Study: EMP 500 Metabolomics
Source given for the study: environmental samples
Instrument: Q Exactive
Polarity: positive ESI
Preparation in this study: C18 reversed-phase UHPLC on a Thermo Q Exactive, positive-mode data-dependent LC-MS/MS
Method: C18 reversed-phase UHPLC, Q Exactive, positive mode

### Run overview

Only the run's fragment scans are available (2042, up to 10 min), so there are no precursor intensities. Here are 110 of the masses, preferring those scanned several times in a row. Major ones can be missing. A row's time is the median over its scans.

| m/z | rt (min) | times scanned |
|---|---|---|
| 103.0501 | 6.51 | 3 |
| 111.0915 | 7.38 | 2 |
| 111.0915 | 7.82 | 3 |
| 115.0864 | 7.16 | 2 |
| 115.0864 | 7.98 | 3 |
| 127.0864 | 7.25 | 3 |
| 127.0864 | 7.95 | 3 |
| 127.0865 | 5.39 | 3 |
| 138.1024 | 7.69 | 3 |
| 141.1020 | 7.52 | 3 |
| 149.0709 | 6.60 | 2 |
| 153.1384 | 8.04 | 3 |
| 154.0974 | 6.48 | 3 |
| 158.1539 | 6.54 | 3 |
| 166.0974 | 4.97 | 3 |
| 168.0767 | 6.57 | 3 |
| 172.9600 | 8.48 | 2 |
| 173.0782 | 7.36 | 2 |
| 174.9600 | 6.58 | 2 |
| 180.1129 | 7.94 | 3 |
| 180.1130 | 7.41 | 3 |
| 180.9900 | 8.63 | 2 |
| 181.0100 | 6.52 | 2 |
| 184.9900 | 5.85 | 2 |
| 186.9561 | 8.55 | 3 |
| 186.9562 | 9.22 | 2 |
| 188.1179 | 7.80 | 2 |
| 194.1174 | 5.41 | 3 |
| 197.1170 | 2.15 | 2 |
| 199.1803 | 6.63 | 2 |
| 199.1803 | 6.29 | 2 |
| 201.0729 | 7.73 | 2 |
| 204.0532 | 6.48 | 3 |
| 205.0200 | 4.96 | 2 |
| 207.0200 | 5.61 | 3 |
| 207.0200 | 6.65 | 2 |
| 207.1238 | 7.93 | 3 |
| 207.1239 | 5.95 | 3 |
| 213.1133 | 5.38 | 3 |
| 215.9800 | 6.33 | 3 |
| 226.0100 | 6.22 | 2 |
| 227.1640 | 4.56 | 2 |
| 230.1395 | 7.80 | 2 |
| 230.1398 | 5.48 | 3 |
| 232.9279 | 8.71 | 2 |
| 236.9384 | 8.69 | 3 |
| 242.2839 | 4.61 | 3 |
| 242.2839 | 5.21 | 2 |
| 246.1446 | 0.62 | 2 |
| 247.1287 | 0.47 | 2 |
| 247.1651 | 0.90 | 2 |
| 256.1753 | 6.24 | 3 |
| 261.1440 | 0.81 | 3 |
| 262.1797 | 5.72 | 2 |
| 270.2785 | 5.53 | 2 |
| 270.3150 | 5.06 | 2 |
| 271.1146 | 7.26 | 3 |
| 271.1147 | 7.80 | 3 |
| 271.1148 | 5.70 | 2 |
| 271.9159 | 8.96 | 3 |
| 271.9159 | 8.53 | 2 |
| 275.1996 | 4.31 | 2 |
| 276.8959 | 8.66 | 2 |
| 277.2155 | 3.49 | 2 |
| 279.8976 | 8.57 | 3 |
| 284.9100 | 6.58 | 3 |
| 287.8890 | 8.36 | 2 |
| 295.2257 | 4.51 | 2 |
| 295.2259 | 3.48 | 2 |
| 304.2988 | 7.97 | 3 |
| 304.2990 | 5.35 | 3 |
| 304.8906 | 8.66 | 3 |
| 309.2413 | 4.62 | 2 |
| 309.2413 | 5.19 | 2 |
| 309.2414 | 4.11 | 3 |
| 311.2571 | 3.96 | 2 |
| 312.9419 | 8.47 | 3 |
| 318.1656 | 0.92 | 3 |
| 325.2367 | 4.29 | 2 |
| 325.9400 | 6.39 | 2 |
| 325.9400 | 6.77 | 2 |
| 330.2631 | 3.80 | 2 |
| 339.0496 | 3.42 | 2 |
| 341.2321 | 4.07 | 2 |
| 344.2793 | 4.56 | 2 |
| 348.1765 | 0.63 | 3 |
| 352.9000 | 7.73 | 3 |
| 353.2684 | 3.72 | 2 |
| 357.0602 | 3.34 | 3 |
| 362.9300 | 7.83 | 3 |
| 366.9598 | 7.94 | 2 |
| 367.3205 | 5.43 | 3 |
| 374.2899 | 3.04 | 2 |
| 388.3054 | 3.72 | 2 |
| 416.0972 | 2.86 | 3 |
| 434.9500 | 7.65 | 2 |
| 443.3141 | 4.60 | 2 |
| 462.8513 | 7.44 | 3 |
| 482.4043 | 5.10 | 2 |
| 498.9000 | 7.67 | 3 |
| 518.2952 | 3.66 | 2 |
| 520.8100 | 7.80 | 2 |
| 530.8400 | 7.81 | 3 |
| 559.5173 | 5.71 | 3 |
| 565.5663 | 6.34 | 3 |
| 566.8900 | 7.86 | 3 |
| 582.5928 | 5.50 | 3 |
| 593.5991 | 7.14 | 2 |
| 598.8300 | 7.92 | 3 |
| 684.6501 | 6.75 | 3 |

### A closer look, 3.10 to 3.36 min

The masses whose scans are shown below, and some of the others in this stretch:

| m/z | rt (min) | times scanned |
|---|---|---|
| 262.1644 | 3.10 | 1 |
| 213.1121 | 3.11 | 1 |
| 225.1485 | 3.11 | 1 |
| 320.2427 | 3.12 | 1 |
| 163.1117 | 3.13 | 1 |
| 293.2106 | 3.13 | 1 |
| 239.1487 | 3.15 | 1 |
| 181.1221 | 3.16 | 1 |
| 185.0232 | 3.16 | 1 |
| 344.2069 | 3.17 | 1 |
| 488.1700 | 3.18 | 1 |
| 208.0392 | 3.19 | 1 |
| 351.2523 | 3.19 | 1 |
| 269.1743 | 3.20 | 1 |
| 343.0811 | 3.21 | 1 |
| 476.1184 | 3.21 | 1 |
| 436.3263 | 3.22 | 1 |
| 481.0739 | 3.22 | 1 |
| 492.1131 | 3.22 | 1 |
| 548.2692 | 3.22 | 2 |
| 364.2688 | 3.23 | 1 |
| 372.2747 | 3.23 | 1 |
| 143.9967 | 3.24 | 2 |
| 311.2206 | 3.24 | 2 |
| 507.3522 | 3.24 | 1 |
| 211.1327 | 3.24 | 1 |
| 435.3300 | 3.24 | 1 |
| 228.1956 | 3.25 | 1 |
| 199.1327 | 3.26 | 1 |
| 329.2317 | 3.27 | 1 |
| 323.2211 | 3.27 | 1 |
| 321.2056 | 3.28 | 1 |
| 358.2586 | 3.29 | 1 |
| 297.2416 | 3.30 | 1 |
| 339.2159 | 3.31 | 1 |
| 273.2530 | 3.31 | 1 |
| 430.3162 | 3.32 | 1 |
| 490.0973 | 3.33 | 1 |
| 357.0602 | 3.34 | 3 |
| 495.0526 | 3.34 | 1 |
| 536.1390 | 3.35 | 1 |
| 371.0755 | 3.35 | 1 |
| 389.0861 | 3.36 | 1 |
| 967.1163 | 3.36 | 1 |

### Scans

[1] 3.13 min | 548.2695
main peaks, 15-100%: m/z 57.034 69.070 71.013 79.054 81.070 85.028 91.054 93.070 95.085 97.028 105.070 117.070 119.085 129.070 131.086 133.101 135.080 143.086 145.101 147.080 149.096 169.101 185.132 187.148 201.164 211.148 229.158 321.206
Fragments with one fitting formula: 169.101 C13H13+, 145.101 C11H13+, 143.086 C11H11+, 133.101 C10H13+, 131.086 C10H11+, 129.070 C10H9+, 119.085 C9H11+, 117.070 C9H9+, 105.070 C8H9+, 95.085 C7H11+, 93.070 C7H9+, 91.054 C7H7+, 85.028 C4H5O2+, 81.070 C6H9+, 79.054 C6H7+, 71.013 C3H3O2+, 69.070 C5H9+, 57.034 C3H5O+. Candidate ion formulas, none certain: C25H42NO12+, score 0.42. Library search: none.

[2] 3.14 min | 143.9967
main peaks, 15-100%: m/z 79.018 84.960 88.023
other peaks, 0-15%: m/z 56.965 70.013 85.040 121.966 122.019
Fragments with one fitting formula: 79.018 C5H3O+. No formula scored well. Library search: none.

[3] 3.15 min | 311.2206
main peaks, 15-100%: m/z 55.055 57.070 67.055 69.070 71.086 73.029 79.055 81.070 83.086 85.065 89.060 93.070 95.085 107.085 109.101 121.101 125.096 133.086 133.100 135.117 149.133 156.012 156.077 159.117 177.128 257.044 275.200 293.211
Composition C18H31O4+; not identified further.
Peaks:
55.055: C4H7+
57.070: C4H9+
67.055: C5H7+
69.070: C5H9+
71.086: C5H11+
73.029: C3H5O2+
79.055: C6H7+
81.070: C6H9+
83.086: C6H11+
85.065: C5H9O+
93.070: C7H9+
95.085: C7H11+
107.085: C8H11+
109.101: C8H13+
121.101: C9H13+
125.096: C8H13O+
133.100: C10H13+
135.117: C10H15+
149.133: C11H17+
159.117: C12H15+
177.128: C12H17O+
275.200: C18H27O2+
293.211: C18H29O3+

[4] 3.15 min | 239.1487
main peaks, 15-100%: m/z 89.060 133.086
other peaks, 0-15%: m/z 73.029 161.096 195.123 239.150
[M+H]+ of C10H22O6, probably pentaethylene glycol, OCCOCCOCCOCCOCCO. Likely class: Organooxygen compounds.
Chance of each structure for C10H22O6 [M+H]+:
pentaethylene glycol, OCCOCCOCCOCCOCCO (0.86)
other (0.14)
Peaks:
73.029: C3H5O2+
89.060: C4H9O2+ from *CCOCCO
133.086: C6H13O3+ from *CCOCCOCCO
195.123: C8H19O5+
239.150: precursor

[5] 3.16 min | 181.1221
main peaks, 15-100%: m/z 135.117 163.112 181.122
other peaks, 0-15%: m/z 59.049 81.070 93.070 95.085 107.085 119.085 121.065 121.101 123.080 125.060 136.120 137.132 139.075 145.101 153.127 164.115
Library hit: Dihydroactinidiolide; C11H16O2; [M+H]+; CC1(C)CCCC2(C)OC(=O)C=C12. Class: Organoheterocyclic compounds > Benzofurans.
Peaks:
59.049: C3H7O+
81.070: C6H9+
93.070: C7H9+
95.085: C7H11+
107.085: C8H11+
119.085: C9H11+
121.065: C8H9O+
121.101: C9H13+
123.080: C8H11O+
125.060: C7H9O2+
135.117: C10H15+
137.132: C10H17+
139.075: C8H11O2+
145.101: C11H13+
153.127: C10H17O+
163.112: C11H15O+
181.122: precursor

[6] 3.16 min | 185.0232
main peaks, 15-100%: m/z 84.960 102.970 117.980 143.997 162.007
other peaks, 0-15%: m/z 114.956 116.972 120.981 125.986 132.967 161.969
Probably not a sample metabolite as such: calcium adduct ion, CaC5H9N2O3+.

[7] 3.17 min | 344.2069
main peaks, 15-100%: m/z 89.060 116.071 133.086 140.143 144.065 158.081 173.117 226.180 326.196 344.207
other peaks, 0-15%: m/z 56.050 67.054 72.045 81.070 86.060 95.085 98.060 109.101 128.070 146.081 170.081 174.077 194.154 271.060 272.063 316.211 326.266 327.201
Composition C17H30NO6+; not identified further.
Peaks:
56.050: C3H6N+
67.054: C5H7+
72.045: C3H6NO+
81.070: C6H9+
86.060: C4H8NO+
89.060: C4H9O2+
95.085: C7H11+
98.060: C5H8NO+
109.101: C8H13+
116.071: C5H10NO2+
128.070: C6H10NO2+
133.086: C6H13O3+
140.143: C9H18N+
144.065: C6H10NO3+
146.081: C6H12NO3+
158.081: C7H12NO3+
170.081: C8H12NO3+
173.117: C9H17O3+
174.077: C7H12NO4+
194.154: C12H20NO+
226.180: C13H24NO2+
316.211: C16H30NO5+
326.196: C17H28NO5+
344.207: precursor

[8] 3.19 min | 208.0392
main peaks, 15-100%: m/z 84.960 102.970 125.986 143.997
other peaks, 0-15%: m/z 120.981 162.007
Probably not a sample metabolite as such: calcium adduct ion, CaC7H10N3O2+.

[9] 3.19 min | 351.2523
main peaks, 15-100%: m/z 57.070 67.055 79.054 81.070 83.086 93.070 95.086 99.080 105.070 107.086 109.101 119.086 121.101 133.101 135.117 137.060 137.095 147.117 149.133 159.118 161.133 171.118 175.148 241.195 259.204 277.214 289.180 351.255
Ion formula probably C21H35O4+.
Peaks:
57.070: C4H9+
67.055: C5H7+
79.054: C6H7+
81.070: C6H9+
83.086: C6H11+
93.070: C7H9+
95.086: C7H11+
99.080: C6H11O+
105.070: C8H9+
107.086: C8H11+
109.101: C8H13+
119.086: C9H11+
121.101: C9H13+
133.101: C10H13+
135.117: C10H15+
137.060: C8H9O2+
137.095: C9H13O+
147.117: C11H15+
149.133: C11H17+
159.118: C12H15+
161.133: C12H17+
171.118: C13H15+
175.148: C13H19+
241.195: C18H25+
259.204: C18H27O+
277.214: C18H29O2+
289.180: C18H25O3+
351.255: precursor

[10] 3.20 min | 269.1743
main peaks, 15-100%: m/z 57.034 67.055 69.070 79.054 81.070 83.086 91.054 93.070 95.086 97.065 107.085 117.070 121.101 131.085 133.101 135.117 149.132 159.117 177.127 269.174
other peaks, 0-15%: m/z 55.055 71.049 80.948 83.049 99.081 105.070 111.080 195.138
Composition C15H25O4+; not identified further.
Peaks:
55.055: C4H7+
57.034: C3H5O+
67.055: C5H7+
69.070: C5H9+
71.049: C4H7O+
79.054: C6H7+
81.070: C6H9+
83.049: C5H7O+
83.086: C6H11+
91.054: C7H7+
93.070: C7H9+
95.086: C7H11+
97.065: C6H9O+
99.081: C6H11O+
105.070: C8H9+
107.085: C8H11+
111.080: C7H11O+
117.070: C9H9+
121.101: C9H13+
131.085: C10H11+
133.101: C10H13+
135.117: C10H15+
149.132: C11H17+
159.117: C12H15+
177.127: C12H17O+
195.138: C12H19O2+
269.174: precursor

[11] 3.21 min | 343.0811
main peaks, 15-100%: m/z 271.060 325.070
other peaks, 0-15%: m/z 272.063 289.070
Composition C18H15O7+; not identified further.
Peaks:
271.060: C15H11O5+
289.070: C15H13O6+
325.070: C18H13O6+

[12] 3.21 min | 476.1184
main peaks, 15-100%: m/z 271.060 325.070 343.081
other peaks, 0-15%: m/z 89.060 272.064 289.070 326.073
Ion formula probably C22H22NO11+.
Peaks:
89.060: C4H9O2+
271.060: C15H11O5+
289.070: C15H13O6+
325.070: C18H13O6+
343.081: C18H15O7+

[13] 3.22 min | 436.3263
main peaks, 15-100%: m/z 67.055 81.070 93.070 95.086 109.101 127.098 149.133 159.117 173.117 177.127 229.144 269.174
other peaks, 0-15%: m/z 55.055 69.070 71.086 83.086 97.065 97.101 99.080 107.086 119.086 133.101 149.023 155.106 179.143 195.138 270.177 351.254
Ion C22H46NO7+, likely [M+NH4]+ of C22H42O7; structure open.
Peaks:
55.055: C4H7+
67.055: C5H7+
69.070: C5H9+
71.086: C5H11+
81.070: C6H9+
83.086: C6H11+
93.070: C7H9+
95.086: C7H11+
97.065: C6H9O+
97.101: C7H13+
99.080: C6H11O+
107.086: C8H11+
109.101: C8H13+
119.086: C9H11+
133.101: C10H13+
149.023: C8H5O3+
149.133: C11H17+
155.106: C9H15O2+
159.117: C12H15+
173.117: C9H17O3+
177.127: C12H17O+
179.143: C12H19O+
195.138: C12H19O2+
229.144: C12H21O4+
351.254: C21H35O4+

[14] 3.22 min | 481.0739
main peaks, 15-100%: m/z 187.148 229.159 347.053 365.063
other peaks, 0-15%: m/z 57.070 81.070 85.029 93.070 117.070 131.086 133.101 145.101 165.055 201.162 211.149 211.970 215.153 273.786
Fragments with one fitting formula: 145.101 C11H13+, 133.101 C10H13+, 131.086 C10H11+, 117.070 C9H9+, 93.070 C7H9+, 85.029 C4H5O2+, 81.070 C6H9+, 57.070 C4H9+. Candidate ion formulas, none certain: C17H22O14P+, score 0.26. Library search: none.

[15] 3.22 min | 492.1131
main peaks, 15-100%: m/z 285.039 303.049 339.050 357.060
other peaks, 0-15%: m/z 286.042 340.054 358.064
Tentatively Succinprotocetraric acid, Cc1cc(O)c(C=O)c2c1C(=O)Oc1c(COC(=O)CCC(=O)O)c(O)c(C(=O)O)c(C)c1O2 (C22H18O12, [M+NH4]+). Likely class: Depsides and depsidones.
Chance of each structure for C22H18O12 [M+NH4]+:
Succinprotocetraric acid, Cc1cc(O)c(C=O)c2c1C(=O)Oc1c(COC(=O)CCC(=O)O)c(O)c(C(=O)O)c(C)c1O2 (0.55)
Cc1cc(O)c(C=O)c2c1C(=O)Oc1c(COCOC=CC(=O)O)c(O)c(C(=O)O)c(C)c1O2 (0.12)
other (0.33)
Peaks:
285.039: C15H9O6+
303.049: C15H11O7+
339.050: C18H11O7+
357.060: C18H13O8+

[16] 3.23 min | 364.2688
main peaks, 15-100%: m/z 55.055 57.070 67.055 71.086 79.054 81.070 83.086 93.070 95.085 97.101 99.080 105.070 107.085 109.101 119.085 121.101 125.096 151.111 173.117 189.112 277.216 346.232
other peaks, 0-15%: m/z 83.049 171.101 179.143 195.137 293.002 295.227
Ion C18H38NO6+, likely [M+NH4]+ of C18H34O6; structure open.
Peaks:
55.055: C4H7+
57.070: C4H9+
67.055: C5H7+
71.086: C5H11+
79.054: C6H7+
81.070: C6H9+
83.049: C5H7O+
83.086: C6H11+
93.070: C7H9+
95.085: C7H11+
97.101: C7H13+
99.080: C6H11O+
105.070: C8H9+
107.085: C8H11+
109.101: C8H13+
119.085: C9H11+
121.101: C9H13+
125.096: C8H13O+
151.111: C10H15O+
171.101: C9H15O3+
173.117: C9H17O3+
179.143: C12H19O+
189.112: C9H17O4+
195.137: C12H19O2+

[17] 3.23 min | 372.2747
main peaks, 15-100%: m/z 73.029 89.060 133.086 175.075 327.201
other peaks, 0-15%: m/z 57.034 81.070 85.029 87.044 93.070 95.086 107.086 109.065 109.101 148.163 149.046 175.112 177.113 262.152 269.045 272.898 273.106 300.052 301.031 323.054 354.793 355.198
Ion formula probably C20H38NO5+.
Peaks:
57.034: C3H5O+
73.029: C3H5O2+
81.070: C6H9+
85.029: C4H5O2+
87.044: C4H7O2+
93.070: C7H9+
95.086: C7H11+
107.086: C8H11+
109.065: C7H9O+
109.101: C8H13+
175.075: C11H11O2+
175.112: C12H15O+

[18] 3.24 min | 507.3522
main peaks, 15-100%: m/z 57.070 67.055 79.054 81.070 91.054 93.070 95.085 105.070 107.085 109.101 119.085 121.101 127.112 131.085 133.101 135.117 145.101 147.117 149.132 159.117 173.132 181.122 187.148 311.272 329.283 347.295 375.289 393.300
Fragments with one fitting formula: 173.132 C13H17+, 159.117 C12H15+, 149.132 C11H17+, 147.117 C11H15+, 145.101 C11H13+, 135.117 C10H15+, 133.101 C10H13+, 131.085 C10H11+, 121.101 C9H13+, 119.085 C9H11+, 109.101 C8H13+, 107.085 C8H11+, 105.070 C8H9+, 95.085 C7H11+, 93.070 C7H9+, 91.054 C7H7+, 81.070 C6H9+, 79.054 C6H7+, 67.055 C5H7+, 57.070 C4H9+. Candidate ion formulas, none certain: C26H51O9+, score 0.49. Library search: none.

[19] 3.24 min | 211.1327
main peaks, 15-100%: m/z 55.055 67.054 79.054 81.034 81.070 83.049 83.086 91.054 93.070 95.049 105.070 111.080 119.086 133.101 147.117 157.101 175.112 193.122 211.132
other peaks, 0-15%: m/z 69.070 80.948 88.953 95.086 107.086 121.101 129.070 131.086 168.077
Composition C12H19O3+; not identified further.
Peaks:
55.055: C4H7+
67.054: C5H7+
69.070: C5H9+
79.054: C6H7+
81.034: C5H5O+
81.070: C6H9+
83.049: C5H7O+
83.086: C6H11+
91.054: C7H7+
93.070: C7H9+
95.049: C6H7O+
95.086: C7H11+
105.070: C8H9+
107.086: C8H11+
111.080: C7H11O+
119.086: C9H11+
121.101: C9H13+
129.070: C10H9+
131.086: C10H11+
133.101: C10H13+
147.117: C11H15+
157.101: C12H13+
175.112: C12H15O+
193.122: C12H17O2+
211.132: precursor

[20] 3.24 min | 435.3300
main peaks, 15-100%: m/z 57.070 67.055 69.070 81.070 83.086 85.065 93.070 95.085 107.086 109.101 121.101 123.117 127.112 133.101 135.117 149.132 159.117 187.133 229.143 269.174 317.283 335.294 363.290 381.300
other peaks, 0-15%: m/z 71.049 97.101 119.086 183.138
Mass differences fit 3 H2O to 381.300. Fragments with one fitting formula: 159.117 C12H15+, 149.132 C11H17+, 135.117 C10H15+, 133.101 C10H13+, 123.117 C9H15+, 121.101 C9H13+, 119.086 C9H11+, 109.101 C8H13+, 107.086 C8H11+, 97.101 C7H13+, 95.085 C7H11+, 93.070 C7H9+, 83.086 C6H11+, 81.070 C6H9+, 69.070 C5H9+, 67.055 C5H7+, 57.070 C4H9+. Candidate ion formulas, none certain: C23H47O7+, score 0.44. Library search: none.

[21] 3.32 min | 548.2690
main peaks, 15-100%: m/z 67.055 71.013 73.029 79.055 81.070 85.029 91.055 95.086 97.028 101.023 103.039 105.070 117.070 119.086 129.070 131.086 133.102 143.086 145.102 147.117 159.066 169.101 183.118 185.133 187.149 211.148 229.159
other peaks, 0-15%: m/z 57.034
Ion formula probably C25H42NO12+.
Peaks:
57.034: C3H5O+
67.055: C5H7+
71.013: C3H3O2+
73.029: C3H5O2+
79.055: C6H7+
81.070: C6H9+
85.029: C4H5O2+
91.055: C7H7+
95.086: C7H11+
97.028: C5H5O2+
101.023: C4H5O3+
103.039: C4H7O3+
105.070: C8H9+
117.070: C9H9+
119.086: C9H11+
129.070: C10H9+
131.086: C10H11+
133.102: C10H13+
143.086: C11H11+
145.102: C11H13+
147.117: C11H15+
159.066: C7H11O4+
169.101: C13H13+
183.118: C14H15+
185.133: C14H17+
187.149: C14H19+
211.148: C16H19+
229.159: C16H21O+

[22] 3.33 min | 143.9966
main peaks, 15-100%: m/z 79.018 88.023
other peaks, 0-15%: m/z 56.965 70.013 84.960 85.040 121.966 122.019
Fragments with one fitting formula: 79.018 C5H3O+. No formula scored well. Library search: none.

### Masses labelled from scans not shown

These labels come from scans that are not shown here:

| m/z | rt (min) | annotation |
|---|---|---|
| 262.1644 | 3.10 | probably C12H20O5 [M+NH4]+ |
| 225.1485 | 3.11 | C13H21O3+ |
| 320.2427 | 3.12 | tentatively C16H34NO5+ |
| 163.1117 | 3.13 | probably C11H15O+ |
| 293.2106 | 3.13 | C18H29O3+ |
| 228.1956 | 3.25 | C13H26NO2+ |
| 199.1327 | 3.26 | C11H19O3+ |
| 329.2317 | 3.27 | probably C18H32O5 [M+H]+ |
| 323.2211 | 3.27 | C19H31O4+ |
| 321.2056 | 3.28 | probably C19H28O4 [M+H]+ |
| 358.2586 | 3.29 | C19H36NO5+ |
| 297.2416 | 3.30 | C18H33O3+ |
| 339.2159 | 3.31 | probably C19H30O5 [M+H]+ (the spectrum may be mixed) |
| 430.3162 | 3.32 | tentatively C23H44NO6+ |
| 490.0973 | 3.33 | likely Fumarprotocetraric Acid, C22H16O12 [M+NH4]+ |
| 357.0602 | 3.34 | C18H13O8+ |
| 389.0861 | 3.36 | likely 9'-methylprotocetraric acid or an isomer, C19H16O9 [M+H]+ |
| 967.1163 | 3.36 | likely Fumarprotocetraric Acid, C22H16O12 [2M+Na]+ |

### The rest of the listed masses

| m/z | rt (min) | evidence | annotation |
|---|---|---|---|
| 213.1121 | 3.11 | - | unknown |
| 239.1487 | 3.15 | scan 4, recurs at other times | likely pentaethylene glycol, C10H22O6 [M+H]+, usually a lab contaminant (perhaps background, or a peak's tail) |
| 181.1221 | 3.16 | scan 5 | putatively Dihydroactinidiolide, C11H16O2 [M+H]+ |
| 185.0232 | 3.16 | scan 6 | probably a calcium adduct ion |
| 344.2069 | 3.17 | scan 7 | C17H30NO6+ |
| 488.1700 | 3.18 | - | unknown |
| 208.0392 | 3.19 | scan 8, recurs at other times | probably a calcium adduct ion (perhaps background, or a peak's tail) |
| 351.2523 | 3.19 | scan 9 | tentatively C21H35O4+ |
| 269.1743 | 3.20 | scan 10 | C15H25O4+ |
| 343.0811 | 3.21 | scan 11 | C18H15O7+ |
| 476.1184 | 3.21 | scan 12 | tentatively C22H22NO11+ |
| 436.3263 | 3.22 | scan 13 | probably C22H42O7 [M+NH4]+ |
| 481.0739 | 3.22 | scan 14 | unknown |
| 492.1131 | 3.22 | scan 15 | tentatively Succinprotocetraric acid, C22H18O12 [M+NH4]+ |
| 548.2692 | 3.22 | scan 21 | tentatively C25H42NO12+ |
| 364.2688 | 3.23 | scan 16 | probably C18H34O6 [M+NH4]+ |
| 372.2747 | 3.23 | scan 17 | tentatively C20H38NO5+ |
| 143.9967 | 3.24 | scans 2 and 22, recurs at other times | unknown (perhaps background, or a peak's tail) |
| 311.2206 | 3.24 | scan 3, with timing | probably [M+H-H2O]+ of the molecule that gives 329.2317 (C18H32O5) |
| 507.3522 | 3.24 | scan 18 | unknown |
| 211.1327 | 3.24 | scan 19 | C12H19O3+ |
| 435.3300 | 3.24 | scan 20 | unknown |
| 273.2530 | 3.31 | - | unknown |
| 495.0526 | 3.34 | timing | probably [M+Na]+ of the molecule that gives 490.0973 (likely Fumarprotocetraric Acid) |
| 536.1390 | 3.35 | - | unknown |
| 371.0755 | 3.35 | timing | probably [M+H-H2O]+ of the molecule that gives 389.0861 (likely 9'-methylprotocetraric acid or an isomer) |

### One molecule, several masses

- At 3.27 min, 2 masses probably come from one molecule, C18H32O5: 329.2317 [M+H]+ and 311.2206 [M+H-H2O]+.
- At 3.33 min, 2 masses probably come from one molecule, likely Fumarprotocetraric Acid (C22H16O12): 490.0973 [M+NH4]+ and 495.0526 [M+Na]+.
- At 3.36 min, 2 masses probably come from one molecule, likely 9'-methylprotocetraric acid or an isomer (C19H16O9): 389.0861 [M+H]+ and 371.0755 [M+H-H2O]+.